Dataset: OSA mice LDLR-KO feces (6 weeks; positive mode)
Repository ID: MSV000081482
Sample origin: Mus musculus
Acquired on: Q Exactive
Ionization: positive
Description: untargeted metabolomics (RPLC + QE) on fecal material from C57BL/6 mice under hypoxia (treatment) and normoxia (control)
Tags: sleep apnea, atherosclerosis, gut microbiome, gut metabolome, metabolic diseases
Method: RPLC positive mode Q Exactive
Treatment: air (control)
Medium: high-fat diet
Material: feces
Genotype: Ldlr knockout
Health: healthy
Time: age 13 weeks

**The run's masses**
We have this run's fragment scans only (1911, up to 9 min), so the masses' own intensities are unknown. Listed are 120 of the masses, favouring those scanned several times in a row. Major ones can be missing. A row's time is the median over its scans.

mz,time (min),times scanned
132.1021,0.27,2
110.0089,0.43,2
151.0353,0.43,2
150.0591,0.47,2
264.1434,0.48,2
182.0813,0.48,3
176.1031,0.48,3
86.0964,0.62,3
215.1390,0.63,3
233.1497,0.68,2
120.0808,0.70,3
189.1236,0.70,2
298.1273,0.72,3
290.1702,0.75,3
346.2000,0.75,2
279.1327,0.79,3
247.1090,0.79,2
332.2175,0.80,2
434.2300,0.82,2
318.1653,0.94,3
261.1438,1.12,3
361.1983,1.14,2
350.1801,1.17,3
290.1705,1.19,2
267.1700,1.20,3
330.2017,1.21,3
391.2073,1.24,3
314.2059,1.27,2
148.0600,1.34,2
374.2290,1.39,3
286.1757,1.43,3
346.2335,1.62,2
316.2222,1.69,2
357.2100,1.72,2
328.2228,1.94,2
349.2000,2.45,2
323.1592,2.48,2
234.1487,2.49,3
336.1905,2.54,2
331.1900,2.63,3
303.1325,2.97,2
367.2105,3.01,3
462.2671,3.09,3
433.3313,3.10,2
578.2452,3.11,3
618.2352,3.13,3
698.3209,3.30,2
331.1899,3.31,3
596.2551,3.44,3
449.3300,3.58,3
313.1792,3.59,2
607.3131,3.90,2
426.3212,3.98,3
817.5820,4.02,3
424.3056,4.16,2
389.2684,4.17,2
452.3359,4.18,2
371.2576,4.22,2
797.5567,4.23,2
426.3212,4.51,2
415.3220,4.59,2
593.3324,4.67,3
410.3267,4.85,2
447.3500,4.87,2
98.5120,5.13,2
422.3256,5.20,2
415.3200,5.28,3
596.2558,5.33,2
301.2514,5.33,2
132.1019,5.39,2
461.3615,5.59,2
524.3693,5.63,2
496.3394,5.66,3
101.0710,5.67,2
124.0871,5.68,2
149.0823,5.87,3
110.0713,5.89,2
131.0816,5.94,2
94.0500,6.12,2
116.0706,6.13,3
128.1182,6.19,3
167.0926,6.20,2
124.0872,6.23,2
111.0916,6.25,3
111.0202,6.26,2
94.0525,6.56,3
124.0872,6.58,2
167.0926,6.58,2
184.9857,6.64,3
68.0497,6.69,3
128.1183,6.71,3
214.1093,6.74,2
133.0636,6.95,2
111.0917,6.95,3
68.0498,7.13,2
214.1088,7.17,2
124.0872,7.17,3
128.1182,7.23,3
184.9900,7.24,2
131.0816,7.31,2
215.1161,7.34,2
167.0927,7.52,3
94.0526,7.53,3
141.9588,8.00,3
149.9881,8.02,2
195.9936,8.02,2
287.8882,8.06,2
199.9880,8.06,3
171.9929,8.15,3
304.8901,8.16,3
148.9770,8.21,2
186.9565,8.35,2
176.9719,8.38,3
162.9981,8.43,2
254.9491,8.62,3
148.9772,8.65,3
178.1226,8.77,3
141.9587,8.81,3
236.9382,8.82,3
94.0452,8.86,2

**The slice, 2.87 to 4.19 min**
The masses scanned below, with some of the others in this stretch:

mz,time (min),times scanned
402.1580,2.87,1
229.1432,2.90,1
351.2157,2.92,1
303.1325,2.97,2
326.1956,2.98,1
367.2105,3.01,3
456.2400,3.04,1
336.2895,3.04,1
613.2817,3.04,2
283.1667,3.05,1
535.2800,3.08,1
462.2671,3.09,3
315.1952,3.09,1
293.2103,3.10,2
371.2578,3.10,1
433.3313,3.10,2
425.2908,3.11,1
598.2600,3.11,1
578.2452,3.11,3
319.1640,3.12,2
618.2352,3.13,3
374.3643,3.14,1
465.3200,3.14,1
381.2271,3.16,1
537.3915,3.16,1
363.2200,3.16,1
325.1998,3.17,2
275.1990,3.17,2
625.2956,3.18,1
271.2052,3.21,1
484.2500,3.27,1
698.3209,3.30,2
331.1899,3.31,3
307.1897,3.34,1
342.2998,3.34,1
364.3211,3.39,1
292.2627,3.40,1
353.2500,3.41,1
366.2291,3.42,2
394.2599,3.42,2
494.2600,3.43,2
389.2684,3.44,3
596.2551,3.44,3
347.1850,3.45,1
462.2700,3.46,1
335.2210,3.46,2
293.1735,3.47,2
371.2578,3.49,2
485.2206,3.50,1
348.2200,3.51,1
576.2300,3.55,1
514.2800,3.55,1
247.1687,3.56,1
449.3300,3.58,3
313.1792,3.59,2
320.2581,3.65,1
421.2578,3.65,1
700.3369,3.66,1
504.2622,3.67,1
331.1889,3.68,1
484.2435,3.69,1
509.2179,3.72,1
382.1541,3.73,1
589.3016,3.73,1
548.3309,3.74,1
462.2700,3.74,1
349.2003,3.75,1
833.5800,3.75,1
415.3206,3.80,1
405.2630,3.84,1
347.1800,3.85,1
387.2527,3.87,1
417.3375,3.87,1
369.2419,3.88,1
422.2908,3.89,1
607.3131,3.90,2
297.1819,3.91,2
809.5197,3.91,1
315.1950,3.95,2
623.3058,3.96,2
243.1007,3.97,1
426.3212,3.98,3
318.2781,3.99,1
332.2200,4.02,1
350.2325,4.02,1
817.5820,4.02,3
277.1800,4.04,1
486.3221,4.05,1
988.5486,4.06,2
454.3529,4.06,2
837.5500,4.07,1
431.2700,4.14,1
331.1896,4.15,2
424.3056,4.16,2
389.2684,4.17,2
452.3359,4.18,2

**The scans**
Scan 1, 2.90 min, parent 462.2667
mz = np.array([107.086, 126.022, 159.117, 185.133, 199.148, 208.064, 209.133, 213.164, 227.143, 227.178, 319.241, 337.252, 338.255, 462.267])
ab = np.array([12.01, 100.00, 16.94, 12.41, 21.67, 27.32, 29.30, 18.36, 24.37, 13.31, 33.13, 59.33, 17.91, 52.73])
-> Ion formula probably C26H40NO4S+.
Assigned peaks: 107.086 C8H11+; 126.022 C2H8NO3S+; 159.117 C12H15+; 185.133 C14H17+; 199.148 C15H19+; 208.064 C7H14NO4S+; 209.133 C16H17+; 213.164 C16H21+; 227.143 C16H19O+; 227.178 C17H23+; 319.241 C24H31+; 337.252 C24H33O+ (loss of C2H7NO3S); 462.267 C26H40NO4S+ precursor

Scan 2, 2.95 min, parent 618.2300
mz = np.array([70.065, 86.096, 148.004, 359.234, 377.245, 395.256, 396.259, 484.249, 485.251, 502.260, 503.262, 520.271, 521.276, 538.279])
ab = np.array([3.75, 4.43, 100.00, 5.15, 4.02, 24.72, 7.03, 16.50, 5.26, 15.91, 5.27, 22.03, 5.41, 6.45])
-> C26H43NNaO10S2+; most likely C26H43NO10S2 as [M+Na]+. No structure assigned. What was isolated is the M+2 isotope of that ion.

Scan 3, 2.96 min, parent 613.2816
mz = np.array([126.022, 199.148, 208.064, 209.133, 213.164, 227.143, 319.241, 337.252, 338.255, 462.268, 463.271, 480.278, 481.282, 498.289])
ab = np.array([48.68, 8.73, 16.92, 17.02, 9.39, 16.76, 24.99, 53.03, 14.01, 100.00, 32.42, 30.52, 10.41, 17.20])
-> [M+NH4]+ of C26H45NO10S2; a weak lead is 3-Sulfocholyltaurine, CC(CCC(=O)NCCS(=O)(=O)O)C1CCC2C3C(O)CC4CC(OS(=O)(=O)O)CCC4(C)C3CC(O)C12C or something close to it. Likely class: Steroids and steroid derivatives.
Structure candidates for C26H45NO10S2 [M+NH4]+, most likely first: 3-Sulfocholyltaurine, CC(CCC(=O)NCCS(=O)(=O)O)C1CCC2C3C(O)CC4CC(OS(=O)(=O)O)CCC4(C)C3CC(O)C12C 0.28; CC(CCC(=O)NCCS(=O)(=O)O)C1CCC2C3C(OS(=O)(=O)O)CC4CC(O)CCC4(C)C3CC(O)C12C 0.14; CC(CCC(=O)NCCS(=O)(=O)O)C1CCC2C3C(O)CC4CC(O)CCC4(C)C3CC(OS(=O)(=O)O)C12C (in silico) 0.03; other 0.55
Assigned peaks: 126.022 C2H8NO3S+; 199.148 C15H19+; 208.064 C7H14NO4S+; 213.164 C16H21+; 227.143 C16H19O+; 498.289 C23H48NO6S2+ (loss of C3HNO4)

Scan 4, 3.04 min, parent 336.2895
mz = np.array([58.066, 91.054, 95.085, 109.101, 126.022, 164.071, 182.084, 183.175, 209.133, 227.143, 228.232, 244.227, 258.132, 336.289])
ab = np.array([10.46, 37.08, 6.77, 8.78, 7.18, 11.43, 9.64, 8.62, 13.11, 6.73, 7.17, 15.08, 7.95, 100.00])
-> Ion formula probably C21H38NO2+.
Structure candidates for C21H34O2 [M+NH4]+, most likely first: Methasterone, CC1CC2(C)C(CCC3C2CCC2(C)C3CCC2(C)O)CC1=O 0.10; 3alpha-hydroxy-5alpha-pregnan-20-one, CC(=O)C1CCC2C3CCC4CC(O)CCC4(C)C3CCC12C 0.06; CCC12CCC(=O)CC1CCC1C3CCC(OC)C3(C)CCC12 0.04; other 0.80
Assigned peaks: 58.066 C3H8N+; 91.054 C7H7+; 95.085 C7H11+; 109.101 C8H13+; 183.175 C12H23O+ (loss of C9H15NO); 228.232 C14H30NO+ (loss of C7H8O); 244.227 C14H30NO2+ (loss of C7H8); 336.289 C21H38NO2+ precursor

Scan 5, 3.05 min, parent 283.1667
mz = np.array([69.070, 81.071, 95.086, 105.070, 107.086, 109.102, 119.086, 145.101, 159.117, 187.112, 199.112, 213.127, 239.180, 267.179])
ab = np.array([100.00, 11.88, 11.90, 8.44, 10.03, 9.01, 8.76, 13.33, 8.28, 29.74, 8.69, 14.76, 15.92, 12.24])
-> Composition C19H23O2+; not identified further.
Assigned peaks: 69.070 C5H9+; 81.071 C6H9+; 95.086 C7H11+ (loss of C12H12O2); 105.070 C8H9+ (loss of C11H14O2); 107.086 C8H11+ (loss of C11H12O2); 109.102 C8H13+ (loss of C11H10O2); 119.086 C9H11+ (loss of C10H12O2); 145.101 C11H13+ (loss of C8H10O2); 159.117 C12H15+ (loss of C7H8O2); 187.112 C13H15O+ (loss of C6H8O); 199.112 C14H15O+ (loss of C5H8O); 213.127 C15H17O+ (loss of C4H6O); 239.180 C18H23+ (loss of CO2)

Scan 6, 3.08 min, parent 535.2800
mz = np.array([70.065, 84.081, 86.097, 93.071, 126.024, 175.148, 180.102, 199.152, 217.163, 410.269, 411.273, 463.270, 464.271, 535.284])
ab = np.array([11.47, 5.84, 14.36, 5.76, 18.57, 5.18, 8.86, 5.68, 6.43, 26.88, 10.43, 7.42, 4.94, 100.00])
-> By mass alone: 93.071 C7H9+, 86.097 C5H12N+, 84.081 C5H10N+, 70.065 C4H8N+. Often a marker: 86.097 (leucine or isoleucine immonium), 84.081 (lysine or pipecolate immonium), 70.065 (proline immonium); isomers are possible. No confident formula. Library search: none.

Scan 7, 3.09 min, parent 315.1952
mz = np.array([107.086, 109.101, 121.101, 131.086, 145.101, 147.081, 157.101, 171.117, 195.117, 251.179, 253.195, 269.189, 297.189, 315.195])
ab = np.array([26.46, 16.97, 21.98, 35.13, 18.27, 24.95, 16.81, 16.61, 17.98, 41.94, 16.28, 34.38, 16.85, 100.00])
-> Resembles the [M+H-H2O]+ spectrum of a known compound (C=C1CCC2C(C)(C(=O)O)CCCC2(C)C1CCC(=CCO)CO, m/z 319.2268); the precursor differs by -H4. Ion formula C20H27O3+. Treat the relationship as a lead only.
Assigned peaks: 107.086 C8H11+; 109.101 C8H13+; 121.101 C9H13+ (loss of C11H14O3); 131.086 C10H11+ (loss of C10H16O3); 145.101 C11H13+ (loss of C9H14O3); 147.081 C10H11O+ (loss of C10H16O2); 157.101 C12H13+ (loss of C8H14O3); 171.117 C13H15+ (loss of C7H12O3); 195.117 C15H15+ (loss of C5H12O3); 251.179 C19H23+ (loss of CH2O2 + H2O); 269.189 C19H25O+ (loss of CH2O2); 315.195 C20H27O3+ precursor

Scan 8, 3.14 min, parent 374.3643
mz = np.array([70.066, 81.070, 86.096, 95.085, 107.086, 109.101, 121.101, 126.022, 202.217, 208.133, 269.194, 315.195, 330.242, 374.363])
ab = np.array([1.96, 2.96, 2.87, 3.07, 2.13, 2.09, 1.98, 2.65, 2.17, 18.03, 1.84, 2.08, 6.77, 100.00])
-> By mass alone: 121.101 C9H13+, 109.101 C8H13+, 107.086 C8H11+, 95.085 C7H11+, 86.096 C5H12N+, 81.070 C6H9+, 70.066 C4H8N+. Often a marker: 86.096 (leucine or isoleucine immonium); isomers are possible. No confident formula. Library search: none.

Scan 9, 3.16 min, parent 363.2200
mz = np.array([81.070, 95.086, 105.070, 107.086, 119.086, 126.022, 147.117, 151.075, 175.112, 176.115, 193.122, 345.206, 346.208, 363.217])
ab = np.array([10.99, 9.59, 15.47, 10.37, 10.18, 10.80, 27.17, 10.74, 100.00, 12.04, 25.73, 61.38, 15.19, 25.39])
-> Composition C21H31O5+; not identified further.
Assigned peaks: 81.070 C6H9+; 95.086 C7H11+; 105.070 C8H9+; 107.086 C8H11+; 119.086 C9H11+; 147.117 C11H15+; 151.075 C9H11O2+; 175.112 C12H15O+ (loss of C9H16O4); 193.122 C12H17O2+ (loss of C9H14O3); 345.206 C21H29O4+ (loss of H2O); 363.217 C21H31O5+ precursor

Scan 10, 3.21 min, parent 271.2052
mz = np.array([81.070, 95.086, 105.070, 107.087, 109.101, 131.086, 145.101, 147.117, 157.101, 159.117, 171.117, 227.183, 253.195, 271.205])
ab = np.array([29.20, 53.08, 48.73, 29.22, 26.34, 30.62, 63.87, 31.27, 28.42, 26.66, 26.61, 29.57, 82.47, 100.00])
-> Composition C19H27O+; not identified further.
Assigned peaks: 81.070 C6H9+ (loss of C13H18O); 95.086 C7H11+ (loss of C12H16O); 105.070 C8H9+ (loss of C11H18O); 109.101 C8H13+ (loss of C11H14O); 131.086 C10H11+ (loss of C9H16O); 145.101 C11H13+ (loss of C8H14O); 147.117 C11H15+ (loss of C8H12O); 157.101 C12H13+ (loss of C7H14O); 159.117 C12H15+ (loss of C7H12O); 171.117 C13H15+ (loss of C6H12O); 253.195 C19H25+ (loss of H2O); 271.205 C19H27O+ precursor

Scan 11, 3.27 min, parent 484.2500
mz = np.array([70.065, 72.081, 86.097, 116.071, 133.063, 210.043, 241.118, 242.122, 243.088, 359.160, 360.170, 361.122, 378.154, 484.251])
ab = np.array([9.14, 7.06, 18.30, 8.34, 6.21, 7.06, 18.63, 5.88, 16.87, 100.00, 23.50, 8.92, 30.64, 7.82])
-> By mass alone: 116.071 C5H10NO2+, 86.097 C5H12N+, 72.081 C4H10N+, 70.065 C4H8N+. Often a marker: 86.097 (leucine or isoleucine immonium); isomers are possible. Tentative formulas, best first: C19H38N3O11+ 0.12. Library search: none.

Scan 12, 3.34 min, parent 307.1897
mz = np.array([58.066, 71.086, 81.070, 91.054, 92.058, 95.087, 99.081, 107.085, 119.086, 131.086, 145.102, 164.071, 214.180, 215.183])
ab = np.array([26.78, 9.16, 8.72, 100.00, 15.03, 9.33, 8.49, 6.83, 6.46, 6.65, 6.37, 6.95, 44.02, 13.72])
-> Composition C18H27O4+; not identified further.
Assigned peaks: 71.086 C5H11+; 81.070 C6H9+; 91.054 C7H7+; 95.087 C7H11+; 99.081 C6H11O+; 107.085 C8H11+; 119.086 C9H11+ (loss of C9H16O4); 131.086 C10H11+ (loss of C8H16O4); 145.102 C11H13+ (loss of C7H14O4)

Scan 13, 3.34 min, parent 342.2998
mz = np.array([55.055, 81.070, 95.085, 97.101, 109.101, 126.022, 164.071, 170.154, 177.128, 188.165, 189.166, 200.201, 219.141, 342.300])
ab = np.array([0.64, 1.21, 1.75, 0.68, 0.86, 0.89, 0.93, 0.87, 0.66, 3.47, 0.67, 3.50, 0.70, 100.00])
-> Composition C20H40NO3+; not identified further.
Assigned peaks: 55.055 C4H7+; 81.070 C6H9+; 95.085 C7H11+; 97.101 C7H13+; 109.101 C8H13+; 170.154 C10H20NO+ (loss of C10H20O2); 177.128 C12H17O+; 188.165 C10H22NO2+ (loss of C10H18O); 200.201 C12H26NO+ (loss of C8H14O2); 342.300 C20H40NO3+ precursor

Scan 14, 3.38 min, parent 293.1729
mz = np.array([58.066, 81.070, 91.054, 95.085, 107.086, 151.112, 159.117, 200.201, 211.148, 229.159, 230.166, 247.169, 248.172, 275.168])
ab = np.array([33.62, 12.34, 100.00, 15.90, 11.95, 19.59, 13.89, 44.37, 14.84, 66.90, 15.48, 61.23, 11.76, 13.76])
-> Composition C17H25O4+; not identified further.
Assigned peaks: 81.070 C6H9+; 91.054 C7H7+; 95.085 C7H11+ (loss of C10H14O4); 107.086 C8H11+ (loss of C9H14O4); 151.112 C10H15O+ (loss of C7H10O3); 159.117 C12H15+ (loss of C5H10O4); 211.148 C16H19+; 229.159 C16H21O+ (loss of CH2O2 + H2O); 230.166 C16H22O+•; 247.169 C16H23O2+ (loss of CH2O2)

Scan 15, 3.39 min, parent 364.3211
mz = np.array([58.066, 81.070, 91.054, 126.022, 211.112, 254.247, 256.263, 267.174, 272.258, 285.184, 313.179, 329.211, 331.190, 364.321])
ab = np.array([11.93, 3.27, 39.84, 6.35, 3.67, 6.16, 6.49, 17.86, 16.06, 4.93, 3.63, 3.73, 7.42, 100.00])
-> Composition C23H42NO2+; not identified further.
Structure candidates for C23H42NO2 [M]+, most likely first: benzoxonium chloride, CCCCCCCCCCCC[N+](CCO)(CCO)Cc1ccccc1 0.06; C[N+](C)(CCCCCCCCCCCCC(O)CO)Cc1ccccc1 (in silico) 0.06; other 0.88
Assigned peaks: 58.066 C3H8N+; 81.070 C6H9+; 91.054 C7H7+; 254.247 C16H32NO+ (loss of C7H10O); 256.263 C16H34NO+ (loss of C7H8O); 272.258 C16H34NO2+ (loss of C7H8); 364.321 C23H42NO2+ precursor

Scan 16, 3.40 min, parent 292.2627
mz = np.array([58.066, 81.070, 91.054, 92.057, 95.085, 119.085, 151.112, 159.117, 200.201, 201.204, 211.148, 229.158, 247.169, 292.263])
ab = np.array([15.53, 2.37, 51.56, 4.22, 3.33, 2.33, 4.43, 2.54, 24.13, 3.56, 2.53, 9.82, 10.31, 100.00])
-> C19H34NO+; most likely C19H34NO as [M]+. No structure assigned. Likely class: Benzene and substituted derivatives.
Structure candidates for C19H34NO [M]+, most likely first: C[N+](C)(CCCCCCCCCCO)Cc1ccccc1 (in silico) 0.22; other 0.78
Assigned peaks: 58.066 C3H8N+; 81.070 C6H9+; 91.054 C7H7+; 95.085 C7H11+ (loss of C12H23NO); 119.085 C9H11+ (loss of C10H23NO); 151.112 C10H15O+ (loss of C9H19N); 159.117 C12H15+; 200.201 C12H26NO+ (loss of C7H8); 292.263 C19H34NO+ precursor

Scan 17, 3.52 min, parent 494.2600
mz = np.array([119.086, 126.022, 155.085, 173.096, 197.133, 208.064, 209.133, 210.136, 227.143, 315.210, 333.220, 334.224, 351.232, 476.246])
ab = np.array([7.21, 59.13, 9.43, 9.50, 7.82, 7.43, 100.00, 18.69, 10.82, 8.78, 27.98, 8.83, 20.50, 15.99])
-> Composition C26H40NO6S+; not identified further.
Structure candidates, most likely first: CC(CCC(=O)NCCS(=O)(=O)O)C1CCC2C3C(O)CC4=CC(=O)CCC4(C)C3CC(O)C12C as [M+H-H2O]+ (in silico) 0.12; CC(CCC(=O)NCCS(=O)(=O)O)C1CCC2C3C=CC4=CC(=O)CCC4(C)C3CC(O)C12C as [M+H]+ (in silico) 0.09; other 0.79
Assigned peaks: 119.086 C9H11+; 126.022 C2H8NO3S+; 155.085 C12H11+; 173.096 C12H13O+; 197.133 C15H17+; 208.064 C7H14NO4S+; 209.133 C16H17+; 227.143 C16H19O+; 315.210 C24H27+; 333.220 C24H29O+; 351.232 C24H31O2+; 476.246 C26H38NO5S+ (loss of H2O)

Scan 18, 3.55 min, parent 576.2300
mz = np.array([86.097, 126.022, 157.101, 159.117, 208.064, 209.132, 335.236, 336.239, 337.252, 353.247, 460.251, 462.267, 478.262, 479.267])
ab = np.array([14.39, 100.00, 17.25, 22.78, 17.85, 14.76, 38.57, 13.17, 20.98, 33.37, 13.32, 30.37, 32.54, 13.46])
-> Composition C26H42NO9S2+; not identified further.
Assigned peaks: 86.097 C5H12N+; 126.022 C2H8NO3S+; 157.101 C12H13+; 159.117 C12H15+; 208.064 C7H14NO4S+; 209.132 C16H17+; 335.236 C24H31O+; 337.252 C24H33O+; 353.247 C24H33O2+; 460.251 C22H38NO9+ (loss of C4H4S2); 462.267 C22H40NO9+ (loss of C4H2S2); 478.262 C26H40NO5S+ (loss of H2O4S)

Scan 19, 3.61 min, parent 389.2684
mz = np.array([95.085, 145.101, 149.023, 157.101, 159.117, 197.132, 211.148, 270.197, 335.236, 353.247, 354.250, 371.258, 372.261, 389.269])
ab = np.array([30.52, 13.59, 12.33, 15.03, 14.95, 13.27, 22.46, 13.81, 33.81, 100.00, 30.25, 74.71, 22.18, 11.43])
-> Composition C24H37O4+; not identified further. May be an in-source fragment.
Assigned peaks: 95.085 C7H11+; 145.101 C11H13+; 149.023 C8H5O3+; 157.101 C12H13+; 159.117 C12H15+; 197.132 C15H17+ (loss of C9H20O4); 211.148 C16H19+ (loss of C8H18O4); 270.197 C19H26O+•; 335.236 C24H31O+ (loss of 3 H2O); 353.247 C24H33O2+ (loss of 2 H2O); 371.258 C24H35O3+ (loss of H2O); 389.269 C24H37O4+ precursor

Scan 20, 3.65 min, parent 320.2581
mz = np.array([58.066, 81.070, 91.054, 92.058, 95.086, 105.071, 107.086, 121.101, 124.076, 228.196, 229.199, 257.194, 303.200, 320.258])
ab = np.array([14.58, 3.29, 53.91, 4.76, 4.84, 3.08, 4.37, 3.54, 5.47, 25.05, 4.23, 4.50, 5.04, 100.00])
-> C20H34NO2+; most likely C20H34NO2 as [M]+. No structure assigned.
Structure candidates for C20H34NO2 [M]+, most likely first: C[N+](C)(CCCCCCCCCCC(=O)O)Cc1ccccc1 (in silico) 0.17; other 0.83
Assigned peaks: 58.066 C3H8N+; 81.070 C6H9+; 91.054 C7H7+; 95.086 C7H11+; 105.071 C8H9+; 107.086 C8H11+; 121.101 C9H13+ (loss of C11H21NO2); 124.076 C7H10NO+ (loss of C13H24O); 228.196 C13H26NO2+ (loss of C7H8); 320.258 C20H34NO2+ precursor

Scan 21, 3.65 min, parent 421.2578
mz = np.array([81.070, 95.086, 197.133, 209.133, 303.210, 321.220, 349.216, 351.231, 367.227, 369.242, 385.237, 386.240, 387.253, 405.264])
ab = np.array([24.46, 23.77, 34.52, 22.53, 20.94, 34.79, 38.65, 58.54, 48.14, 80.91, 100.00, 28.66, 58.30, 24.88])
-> Composition C24H37O6+; not identified further.
Assigned peaks: 81.070 C6H9+; 95.086 C7H11+; 197.133 C15H17+; 209.133 C16H17+; 303.210 C23H27+; 321.220 C23H29O+; 349.216 C24H29O2+; 367.227 C24H31O3+ (loss of 3 H2O); 385.237 C24H33O4+ (loss of 2 H2O)

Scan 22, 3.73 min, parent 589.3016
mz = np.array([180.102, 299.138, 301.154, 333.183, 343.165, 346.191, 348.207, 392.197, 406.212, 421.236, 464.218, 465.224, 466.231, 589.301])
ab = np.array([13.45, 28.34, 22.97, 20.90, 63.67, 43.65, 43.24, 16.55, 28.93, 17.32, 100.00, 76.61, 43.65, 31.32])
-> C33H41N4O6+; most likely C33H40N4O6 as [M+H]+. No structure assigned.
Structure candidates for C33H40N4O6 [M+H]+, most likely first: C=CC1=C(C)C(CC2=NC(=Cc3[nH]c(CC4NC(=O)C(C)=C4CC)c(C)c3CCC(=O)O)C(CCC(=O)O)=C2C)NC1=O 0.50; other 0.50
Assigned peaks: 180.102 C10H14NO2+; 299.138 C17H19N2O3+; 301.154 C17H21N2O3+; 343.165 C19H23N2O4+; 346.191 C22H24N3O+; 348.207 C22H26N3O+; 392.197 C23H26N3O3+ (loss of C10H15NO3); 406.212 C24H28N3O3+ (loss of C9H13NO3); 464.218 C26H30N3O5+ (loss of C7H11NO); 465.224 C28H33O6+ (loss of C5H8N4); 466.231 C26H32N3O5+ (loss of C7H9NO); 589.301 C33H41N4O6+ precursor

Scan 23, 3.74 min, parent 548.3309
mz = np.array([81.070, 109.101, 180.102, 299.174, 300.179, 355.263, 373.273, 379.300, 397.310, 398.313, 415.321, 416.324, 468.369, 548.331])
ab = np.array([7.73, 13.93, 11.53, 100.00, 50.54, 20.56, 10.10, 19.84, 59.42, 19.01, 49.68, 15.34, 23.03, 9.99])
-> Ion formula probably C32H43N4O4+. What was isolated is the M+1 isotope of that ion.

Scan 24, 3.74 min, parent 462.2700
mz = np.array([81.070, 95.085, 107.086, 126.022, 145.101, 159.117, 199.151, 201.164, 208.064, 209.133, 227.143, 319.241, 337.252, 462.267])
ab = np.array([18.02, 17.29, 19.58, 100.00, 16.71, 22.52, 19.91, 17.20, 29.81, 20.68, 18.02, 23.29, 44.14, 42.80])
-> Ion formula probably C26H40NO4S+.
Assigned peaks: 81.070 C6H9+; 95.085 C7H11+; 107.086 C8H11+; 126.022 C2H8NO3S+; 145.101 C11H13+; 159.117 C12H15+; 199.151 C12H23S+; 201.164 C15H21+; 208.064 C7H14NO4S+; 209.133 C16H17+; 227.143 C16H19O+; 319.241 C24H31+; 337.252 C24H33O+ (loss of C2H7NO3S); 462.267 C26H40NO4S+ precursor

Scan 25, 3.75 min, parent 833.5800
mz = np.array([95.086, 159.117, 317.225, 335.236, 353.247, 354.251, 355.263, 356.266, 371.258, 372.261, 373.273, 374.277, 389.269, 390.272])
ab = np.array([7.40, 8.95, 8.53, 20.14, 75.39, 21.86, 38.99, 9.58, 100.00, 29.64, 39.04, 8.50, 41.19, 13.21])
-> By mass alone: 159.117 C12H15+, 95.086 C7H11+. No confident formula. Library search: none.

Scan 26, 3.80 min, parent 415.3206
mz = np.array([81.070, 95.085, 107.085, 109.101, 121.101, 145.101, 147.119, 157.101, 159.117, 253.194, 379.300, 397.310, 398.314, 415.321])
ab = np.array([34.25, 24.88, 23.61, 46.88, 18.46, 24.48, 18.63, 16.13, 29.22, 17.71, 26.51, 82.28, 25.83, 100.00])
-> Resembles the [M+H]+ spectrum of 7-Oxocholesterol (CC(C)CCCC(C)C1CCC2C3C(=O)C=C4CC(O)CCC4(C)C3CCC12C, m/z 401.3414); the precursor differs by +O -H2. That gives C27H42O3 ([M+H]+). The link is tentative.
Assigned peaks: 81.070 C6H9+; 95.085 C7H11+; 107.085 C8H11+; 109.101 C8H13+; 121.101 C9H13+; 145.101 C11H13+; 157.101 C12H13+; 159.117 C12H15+; 253.194 C19H25+ (loss of C8H18O3); 379.300 C27H39O+ (loss of 2 H2O); 397.310 C27H41O2+ (loss of H2O); 415.321 C27H43O3+ precursor

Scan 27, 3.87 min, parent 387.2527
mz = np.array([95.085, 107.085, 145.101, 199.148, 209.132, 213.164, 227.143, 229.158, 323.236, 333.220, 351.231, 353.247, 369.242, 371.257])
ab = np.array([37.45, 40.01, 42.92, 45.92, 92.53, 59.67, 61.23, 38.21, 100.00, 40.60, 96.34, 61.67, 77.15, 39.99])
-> Level 3: related to the [M+H-2H2O]+ ion of 3-alpha-7-beta-12-keto, CC(CCC(=O)O)C1CCC2C3C(O)CC4CC(O)CCC4(C)C3CC(=O)C12C, with +O (+15.9949 Da). That gives C24H35O4+. The scaffold is a hypothesis.
Assigned peaks: 95.085 C7H11+; 107.085 C8H11+; 145.101 C11H13+; 199.148 C15H19+ (loss of C9H16O4); 209.132 C16H17+ (loss of C8H18O4); 213.164 C16H21+ (loss of C8H14O4); 227.143 C16H19O+ (loss of C8H16O3); 229.158 C16H21O+ (loss of C8H14O3); 323.236 C23H31O+ (loss of CH2O2 + H2O); 333.220 C24H29O+ (loss of 3 H2O); 351.231 C24H31O2+ (loss of 2 H2O); 369.242 C24H33O3+ (loss of H2O)

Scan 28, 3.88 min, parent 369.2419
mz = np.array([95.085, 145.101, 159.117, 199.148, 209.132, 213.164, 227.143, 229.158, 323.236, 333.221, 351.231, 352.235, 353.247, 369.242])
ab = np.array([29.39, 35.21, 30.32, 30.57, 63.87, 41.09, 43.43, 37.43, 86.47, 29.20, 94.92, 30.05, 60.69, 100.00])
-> Composition C24H33O3+; not identified further. May be an in-source fragment.
Assigned peaks: 95.085 C7H11+; 145.101 C11H13+; 159.117 C12H15+; 199.148 C15H19+ (loss of C9H14O3); 209.132 C16H17+ (loss of C8H16O3); 213.164 C16H21+ (loss of C8H12O3); 227.143 C16H19O+ (loss of C8H14O2); 229.158 C16H21O+ (loss of C8H12O2); 323.236 C23H31O+ (loss of CH2O2); 333.221 C24H29O+ (loss of 2 H2O); 351.231 C24H31O2+ (loss of H2O); 369.242 C24H33O3+ precursor

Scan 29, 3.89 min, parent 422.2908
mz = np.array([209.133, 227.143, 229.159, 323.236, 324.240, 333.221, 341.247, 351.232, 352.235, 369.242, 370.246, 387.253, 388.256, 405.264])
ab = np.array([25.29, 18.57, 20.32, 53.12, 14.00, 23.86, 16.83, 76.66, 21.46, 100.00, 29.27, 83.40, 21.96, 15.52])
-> [M+NH4]+ of C24H36O5; a weak lead is 3a-7,12-diketo-cholanic-acid, CC(CCC(=O)O)C1CCC2C3C(=O)CC4CC(O)CCC4(C)C3CC(=O)C12C or something close to it. Likely class: Steroids and steroid derivatives.
Structure candidates for C24H36O5 [M+NH4]+, most likely first: 3a-7,12-diketo-cholanic-acid, CC(CCC(=O)O)C1CCC2C3C(=O)CC4CC(O)CCC4(C)C3CC(=O)C12C 0.34; 3alpha-Hydroxy-1,7-dioxo-5beta-cholan-24-oic Acid, CC(CCC(=O)O)C1CCC2C3C(=O)CC4CC(O)CC(=O)C4(C)C3CCC12C 0.05; CC(CCC(=O)O)C1CCC2C3CC(=O)C4CC(=O)CCC4(C)C3CC(O)C12C 0.03; other 0.58
Assigned peaks: 209.133 C16H17+; 227.143 C16H19O+; 229.159 C16H21O+ (loss of C8H19NO4); 323.236 C23H31O+; 333.221 C24H29O+; 341.247 C23H33O2+; 351.232 C24H31O2+; 369.242 C24H33O3+ (loss of 2 H2O + NH3); 387.253 C24H35O4+ (loss of H2O + NH3); 405.264 C24H37O5+ (loss of NH3)

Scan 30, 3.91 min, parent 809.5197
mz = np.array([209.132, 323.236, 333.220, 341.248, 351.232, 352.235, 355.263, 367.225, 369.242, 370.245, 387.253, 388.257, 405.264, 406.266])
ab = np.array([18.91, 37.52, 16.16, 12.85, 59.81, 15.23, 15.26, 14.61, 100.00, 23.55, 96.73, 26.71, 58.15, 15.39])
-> Elutes with scan 29, and the two masses fit one molecule, C24H36O5, as [M+NH4]+ there and [2M+H]+ here. That would make the ion C48H73O10+.
Assigned peaks: 209.132 C16H17+; 323.236 C23H31O+; 333.220 C24H29O+; 341.248 C23H33O2+; 351.232 C24H31O2+; 355.263 C24H35O2+; 367.225 C24H31O3+; 369.242 C24H33O3+; 387.253 C24H35O4+; 405.264 C24H37O5+

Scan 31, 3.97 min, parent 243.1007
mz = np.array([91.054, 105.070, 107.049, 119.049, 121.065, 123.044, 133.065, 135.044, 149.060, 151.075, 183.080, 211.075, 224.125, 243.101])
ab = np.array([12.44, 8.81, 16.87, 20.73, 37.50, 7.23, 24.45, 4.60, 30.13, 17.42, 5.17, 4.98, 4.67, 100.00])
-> Composition C15H15O3+; not identified further. Likely class: Stilbenes.
Assigned peaks: 91.054 C7H7+ (loss of C8H8O3); 105.070 C8H9+ (loss of C7H6O3); 107.049 C7H7O+ (loss of C8H8O2); 119.049 C8H7O+ (loss of C7H8O2); 121.065 C8H9O+ (loss of C7H6O2); 123.044 C7H7O2+ (loss of C8H8O); 133.065 C9H9O+ (loss of C6H6O2); 135.044 C8H7O2+ (loss of C7H8O); 149.060 C9H9O2+ (loss of C6H6O); 151.075 C9H11O2+ (loss of C6H4O); 183.080 C13H11O+ (loss of C2H4O2); 211.075 C14H11O2+ (loss of CH4O); 243.101 C15H15O3+ precursor

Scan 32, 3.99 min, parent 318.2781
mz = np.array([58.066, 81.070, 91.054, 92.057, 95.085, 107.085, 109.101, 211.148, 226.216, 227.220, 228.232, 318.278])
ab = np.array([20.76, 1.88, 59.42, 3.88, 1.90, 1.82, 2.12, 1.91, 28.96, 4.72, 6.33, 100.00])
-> C21H36NO+; most likely C21H36NO as [M]+. No structure assigned.
Structure candidates for C21H36NO [M]+, most likely first: CC(=O)CCCCCCCCCC[N+](C)(C)Cc1ccccc1 (in silico) 0.17; other 0.83
Assigned peaks: 58.066 C3H8N+; 91.054 C7H7+; 226.216 C14H28NO+ (loss of C7H8); 228.232 C14H30NO+ (loss of C7H6); 318.278 C21H36NO+ precursor

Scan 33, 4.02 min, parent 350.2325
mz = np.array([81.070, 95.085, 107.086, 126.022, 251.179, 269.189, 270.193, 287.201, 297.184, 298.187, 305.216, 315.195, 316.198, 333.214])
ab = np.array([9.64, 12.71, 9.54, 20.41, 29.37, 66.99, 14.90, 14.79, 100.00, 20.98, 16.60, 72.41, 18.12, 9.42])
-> C20H32NO4+; most likely C20H28O4 as [M+NH4]+. No structure assigned.
Structure candidates for C20H28O4 [M+NH4]+, most likely first: CC(C)(O)c1ccc2c(c1)C(O)CC1C(C)(C(=O)O)CCCC21C 0.05; C=C1C(O)CCC2(CO)CCC34C(=O)OC(CC3C)C3CC1C2C34 0.03; 7beta,12alpha-Dihydroxykaurenolide, C=C1CC23CC1C(O)CC2C1(C)CCCC2(C)C(=O)OC(C21)C3O 0.03; other 0.89
Assigned peaks: 81.070 C6H9+; 95.085 C7H11+; 107.086 C8H11+; 251.179 C19H23+; 269.189 C19H25O+; 287.201 C19H27O2+ (loss of CH5NO2); 297.184 C20H25O2+ (loss of 2 H2O + NH3); 315.195 C20H27O3+ (loss of H2O + NH3)

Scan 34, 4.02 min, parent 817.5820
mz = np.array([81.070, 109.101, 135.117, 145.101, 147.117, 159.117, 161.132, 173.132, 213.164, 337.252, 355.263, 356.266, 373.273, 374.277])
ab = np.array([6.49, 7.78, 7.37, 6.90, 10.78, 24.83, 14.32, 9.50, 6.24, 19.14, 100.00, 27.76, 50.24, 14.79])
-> Composition C48H81O10+; not identified further.
Assigned peaks: 81.070 C6H9+; 109.101 C8H13+; 135.117 C10H15+; 145.101 C11H13+; 147.117 C11H15+; 159.117 C12H15+; 161.132 C12H17+; 173.132 C13H17+; 213.164 C16H21+; 337.252 C24H33O+; 355.263 C24H35O2+; 373.273 C24H37O3+

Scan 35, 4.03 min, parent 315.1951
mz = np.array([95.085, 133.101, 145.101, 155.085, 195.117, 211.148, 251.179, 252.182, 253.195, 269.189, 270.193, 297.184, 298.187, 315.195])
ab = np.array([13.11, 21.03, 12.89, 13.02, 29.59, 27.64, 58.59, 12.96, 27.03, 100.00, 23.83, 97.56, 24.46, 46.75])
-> Composition C20H27O3+; not identified further. Likely class: Prenol lipids.
Assigned peaks: 95.085 C7H11+; 133.101 C10H13+ (loss of C10H14O3); 145.101 C11H13+ (loss of C9H14O3); 155.085 C12H11+ (loss of C8H16O3); 195.117 C15H15+ (loss of C5H12O3); 211.148 C16H19+ (loss of C4H8O3); 251.179 C19H23+ (loss of CH2O2 + H2O); 253.195 C19H25+ (loss of CH2O3); 269.189 C19H25O+ (loss of CH2O2); 297.184 C20H25O2+ (loss of H2O); 315.195 C20H27O3+ precursor

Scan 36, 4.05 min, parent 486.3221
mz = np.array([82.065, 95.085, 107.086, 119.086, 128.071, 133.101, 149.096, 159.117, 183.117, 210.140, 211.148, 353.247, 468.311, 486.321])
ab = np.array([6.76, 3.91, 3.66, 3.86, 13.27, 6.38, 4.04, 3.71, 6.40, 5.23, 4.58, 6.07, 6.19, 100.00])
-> Composition C29H44NO5+; not identified further.
Assigned peaks: 82.065 C5H8N+; 95.085 C7H11+; 107.086 C8H11+; 119.086 C9H11+; 128.071 C6H10NO2+; 133.101 C10H13+; 149.096 C10H13O+; 159.117 C12H15+; 183.117 C14H15+; 210.140 C16H18+•; 211.148 C16H19+; 353.247 C24H33O2+ (loss of C5H11NO3); 468.311 C29H42NO4+ (loss of H2O); 486.321 C29H44NO5+ precursor

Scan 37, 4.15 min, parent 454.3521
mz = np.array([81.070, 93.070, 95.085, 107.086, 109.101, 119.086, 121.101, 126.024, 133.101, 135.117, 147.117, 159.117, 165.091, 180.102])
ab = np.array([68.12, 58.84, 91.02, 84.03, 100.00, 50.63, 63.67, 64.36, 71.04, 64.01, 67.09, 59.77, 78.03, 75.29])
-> Ion formula probably C26H48NO5+.
Assigned peaks: 81.070 C6H9+; 93.070 C7H9+; 95.085 C7H11+; 107.086 C8H11+; 109.101 C8H13+; 119.086 C9H11+; 121.101 C9H13+; 133.101 C10H13+; 135.117 C10H15+; 147.117 C11H15+; 159.117 C12H15+; 165.091 C10H13O2+; 180.102 C10H14NO2+

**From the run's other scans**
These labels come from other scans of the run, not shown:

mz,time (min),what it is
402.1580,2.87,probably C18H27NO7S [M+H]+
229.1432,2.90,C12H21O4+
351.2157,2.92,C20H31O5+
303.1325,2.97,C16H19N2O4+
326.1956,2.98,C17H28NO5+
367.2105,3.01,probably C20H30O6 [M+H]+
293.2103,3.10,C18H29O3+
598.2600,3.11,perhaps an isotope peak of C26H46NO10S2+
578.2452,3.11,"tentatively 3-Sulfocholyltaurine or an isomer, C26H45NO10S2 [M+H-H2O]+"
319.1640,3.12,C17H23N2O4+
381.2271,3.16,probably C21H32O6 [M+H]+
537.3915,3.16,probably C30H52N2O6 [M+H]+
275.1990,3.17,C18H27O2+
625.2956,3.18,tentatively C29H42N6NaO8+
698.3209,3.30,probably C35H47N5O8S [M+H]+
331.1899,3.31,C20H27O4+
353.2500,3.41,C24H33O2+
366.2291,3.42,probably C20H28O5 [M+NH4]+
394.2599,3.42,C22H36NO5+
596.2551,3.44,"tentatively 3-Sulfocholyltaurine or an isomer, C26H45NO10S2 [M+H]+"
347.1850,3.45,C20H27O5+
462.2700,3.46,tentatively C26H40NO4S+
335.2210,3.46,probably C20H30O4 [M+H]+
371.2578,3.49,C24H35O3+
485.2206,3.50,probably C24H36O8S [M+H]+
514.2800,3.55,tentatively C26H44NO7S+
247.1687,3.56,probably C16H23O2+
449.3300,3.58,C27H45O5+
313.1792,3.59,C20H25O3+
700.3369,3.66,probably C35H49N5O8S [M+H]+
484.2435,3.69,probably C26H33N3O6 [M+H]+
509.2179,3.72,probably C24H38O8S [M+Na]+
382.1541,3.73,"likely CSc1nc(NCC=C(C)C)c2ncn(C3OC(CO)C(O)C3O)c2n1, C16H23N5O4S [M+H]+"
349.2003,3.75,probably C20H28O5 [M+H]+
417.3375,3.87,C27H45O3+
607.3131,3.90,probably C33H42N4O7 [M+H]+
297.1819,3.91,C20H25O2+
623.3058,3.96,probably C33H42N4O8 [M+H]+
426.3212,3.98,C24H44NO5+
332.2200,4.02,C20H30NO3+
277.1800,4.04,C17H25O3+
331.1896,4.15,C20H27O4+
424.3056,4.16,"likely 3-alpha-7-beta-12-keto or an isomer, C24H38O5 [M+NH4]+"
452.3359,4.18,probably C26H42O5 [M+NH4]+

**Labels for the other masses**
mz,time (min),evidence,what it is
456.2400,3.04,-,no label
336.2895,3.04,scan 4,tentatively C21H38NO2+
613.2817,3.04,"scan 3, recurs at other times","tentatively 3-Sulfocholyltaurine or an isomer, C26H45NO10S2 [M+NH4]+ (perhaps background, or a peak's tail)"
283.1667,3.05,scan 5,C19H23O2+
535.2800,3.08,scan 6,no label
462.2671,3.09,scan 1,tentatively C26H40NO4S+
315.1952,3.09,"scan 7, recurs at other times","C20H27O3+ (perhaps background, or a peak's tail)"
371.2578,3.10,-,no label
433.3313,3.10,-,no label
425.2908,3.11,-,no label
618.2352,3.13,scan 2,perhaps an isotope peak of C26H43NNaO10S2+
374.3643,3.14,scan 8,no label
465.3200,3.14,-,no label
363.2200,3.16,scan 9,C21H31O5+
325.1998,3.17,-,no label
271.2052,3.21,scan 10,C19H27O+
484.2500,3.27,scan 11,no label
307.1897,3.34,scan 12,C18H27O4+
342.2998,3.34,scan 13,C20H40NO3+
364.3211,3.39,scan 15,C23H42NO2+
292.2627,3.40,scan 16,probably C19H34NO [M]+
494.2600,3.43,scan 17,C26H40NO6S+
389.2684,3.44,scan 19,C24H37O4+
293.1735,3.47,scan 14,C17H25O4+
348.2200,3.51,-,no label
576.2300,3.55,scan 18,C26H42NO9S2+
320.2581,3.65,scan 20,probably C20H34NO2 [M]+
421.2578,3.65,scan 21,C24H37O6+
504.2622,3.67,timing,probably [M+NH4]+ of the molecule that gives 509.2179 (C24H38O8S)
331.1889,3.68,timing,probably [M+H-H2O]+ of the molecule that gives 349.2003 (C20H28O5)
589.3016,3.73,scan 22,probably C33H40N4O6 [M+H]+
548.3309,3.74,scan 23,perhaps an isotope peak of C32H43N4O4+
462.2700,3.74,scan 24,tentatively C26H40NO4S+
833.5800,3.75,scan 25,no label
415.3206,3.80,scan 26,probably C27H42O3 [M+H]+
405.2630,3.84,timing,"probably [M+H]+ of the molecule that gives 422.2908 (tentatively 3a-7,12-diketo-cholanic-acid or an isomer)"
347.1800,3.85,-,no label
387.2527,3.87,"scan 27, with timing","probably [M+H-H2O]+ of the molecule that gives 422.2908 (tentatively 3a-7,12-diketo-cholanic-acid or an isomer)"
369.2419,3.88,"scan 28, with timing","probably [M+H-2H2O]+ of the molecule that gives 422.2908 (tentatively 3a-7,12-diketo-cholanic-acid or an isomer)"
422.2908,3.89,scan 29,"tentatively 3a-7,12-diketo-cholanic-acid or an isomer, C24H36O5 [M+NH4]+"
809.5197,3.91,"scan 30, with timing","probably [2M+H]+ of the molecule that gives 422.2908 (tentatively 3a-7,12-diketo-cholanic-acid or an isomer)"
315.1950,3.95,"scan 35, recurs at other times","C20H27O3+ (perhaps background, or a peak's tail)"
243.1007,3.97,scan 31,C15H15O3+
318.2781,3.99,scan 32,probably C21H36NO [M]+
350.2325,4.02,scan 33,probably C20H28O4 [M+NH4]+
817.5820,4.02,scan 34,C48H81O10+
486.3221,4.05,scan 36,C29H44NO5+
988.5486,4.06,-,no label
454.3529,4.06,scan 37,tentatively C26H48NO5+
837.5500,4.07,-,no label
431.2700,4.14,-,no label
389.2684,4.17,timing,probably [M+H-H2O]+ of the molecule that gives 424.3056 (likely 3-alpha-7-beta-12-keto or an isomer)

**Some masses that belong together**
- At 3.72 min, 2 masses probably come from one molecule, C24H38O8S: 509.2179 [M+Na]+ and 504.2622 [M+NH4]+.
- At 3.75 min, 2 masses probably come from one molecule, C20H28O5: 349.2003 [M+H]+ and 331.1889 [M+H-H2O]+.
- At 3.89 min, 5 masses probably come from one molecule, tentatively 3a-7,12-diketo-cholanic-acid or an isomer (C24H36O5): 422.2908 [M+NH4]+, 405.2630 [M+H]+, 387.2527 [M+H-H2O]+, 369.2419 [M+H-2H2O]+ and 809.5197 [2M+H]+.
- At 4.16 min, 2 masses probably come from one molecule, likely 3-alpha-7-beta-12-keto or an isomer (C24H38O5): 424.3056 [M+NH4]+ and 389.2684 [M+H-H2O]+.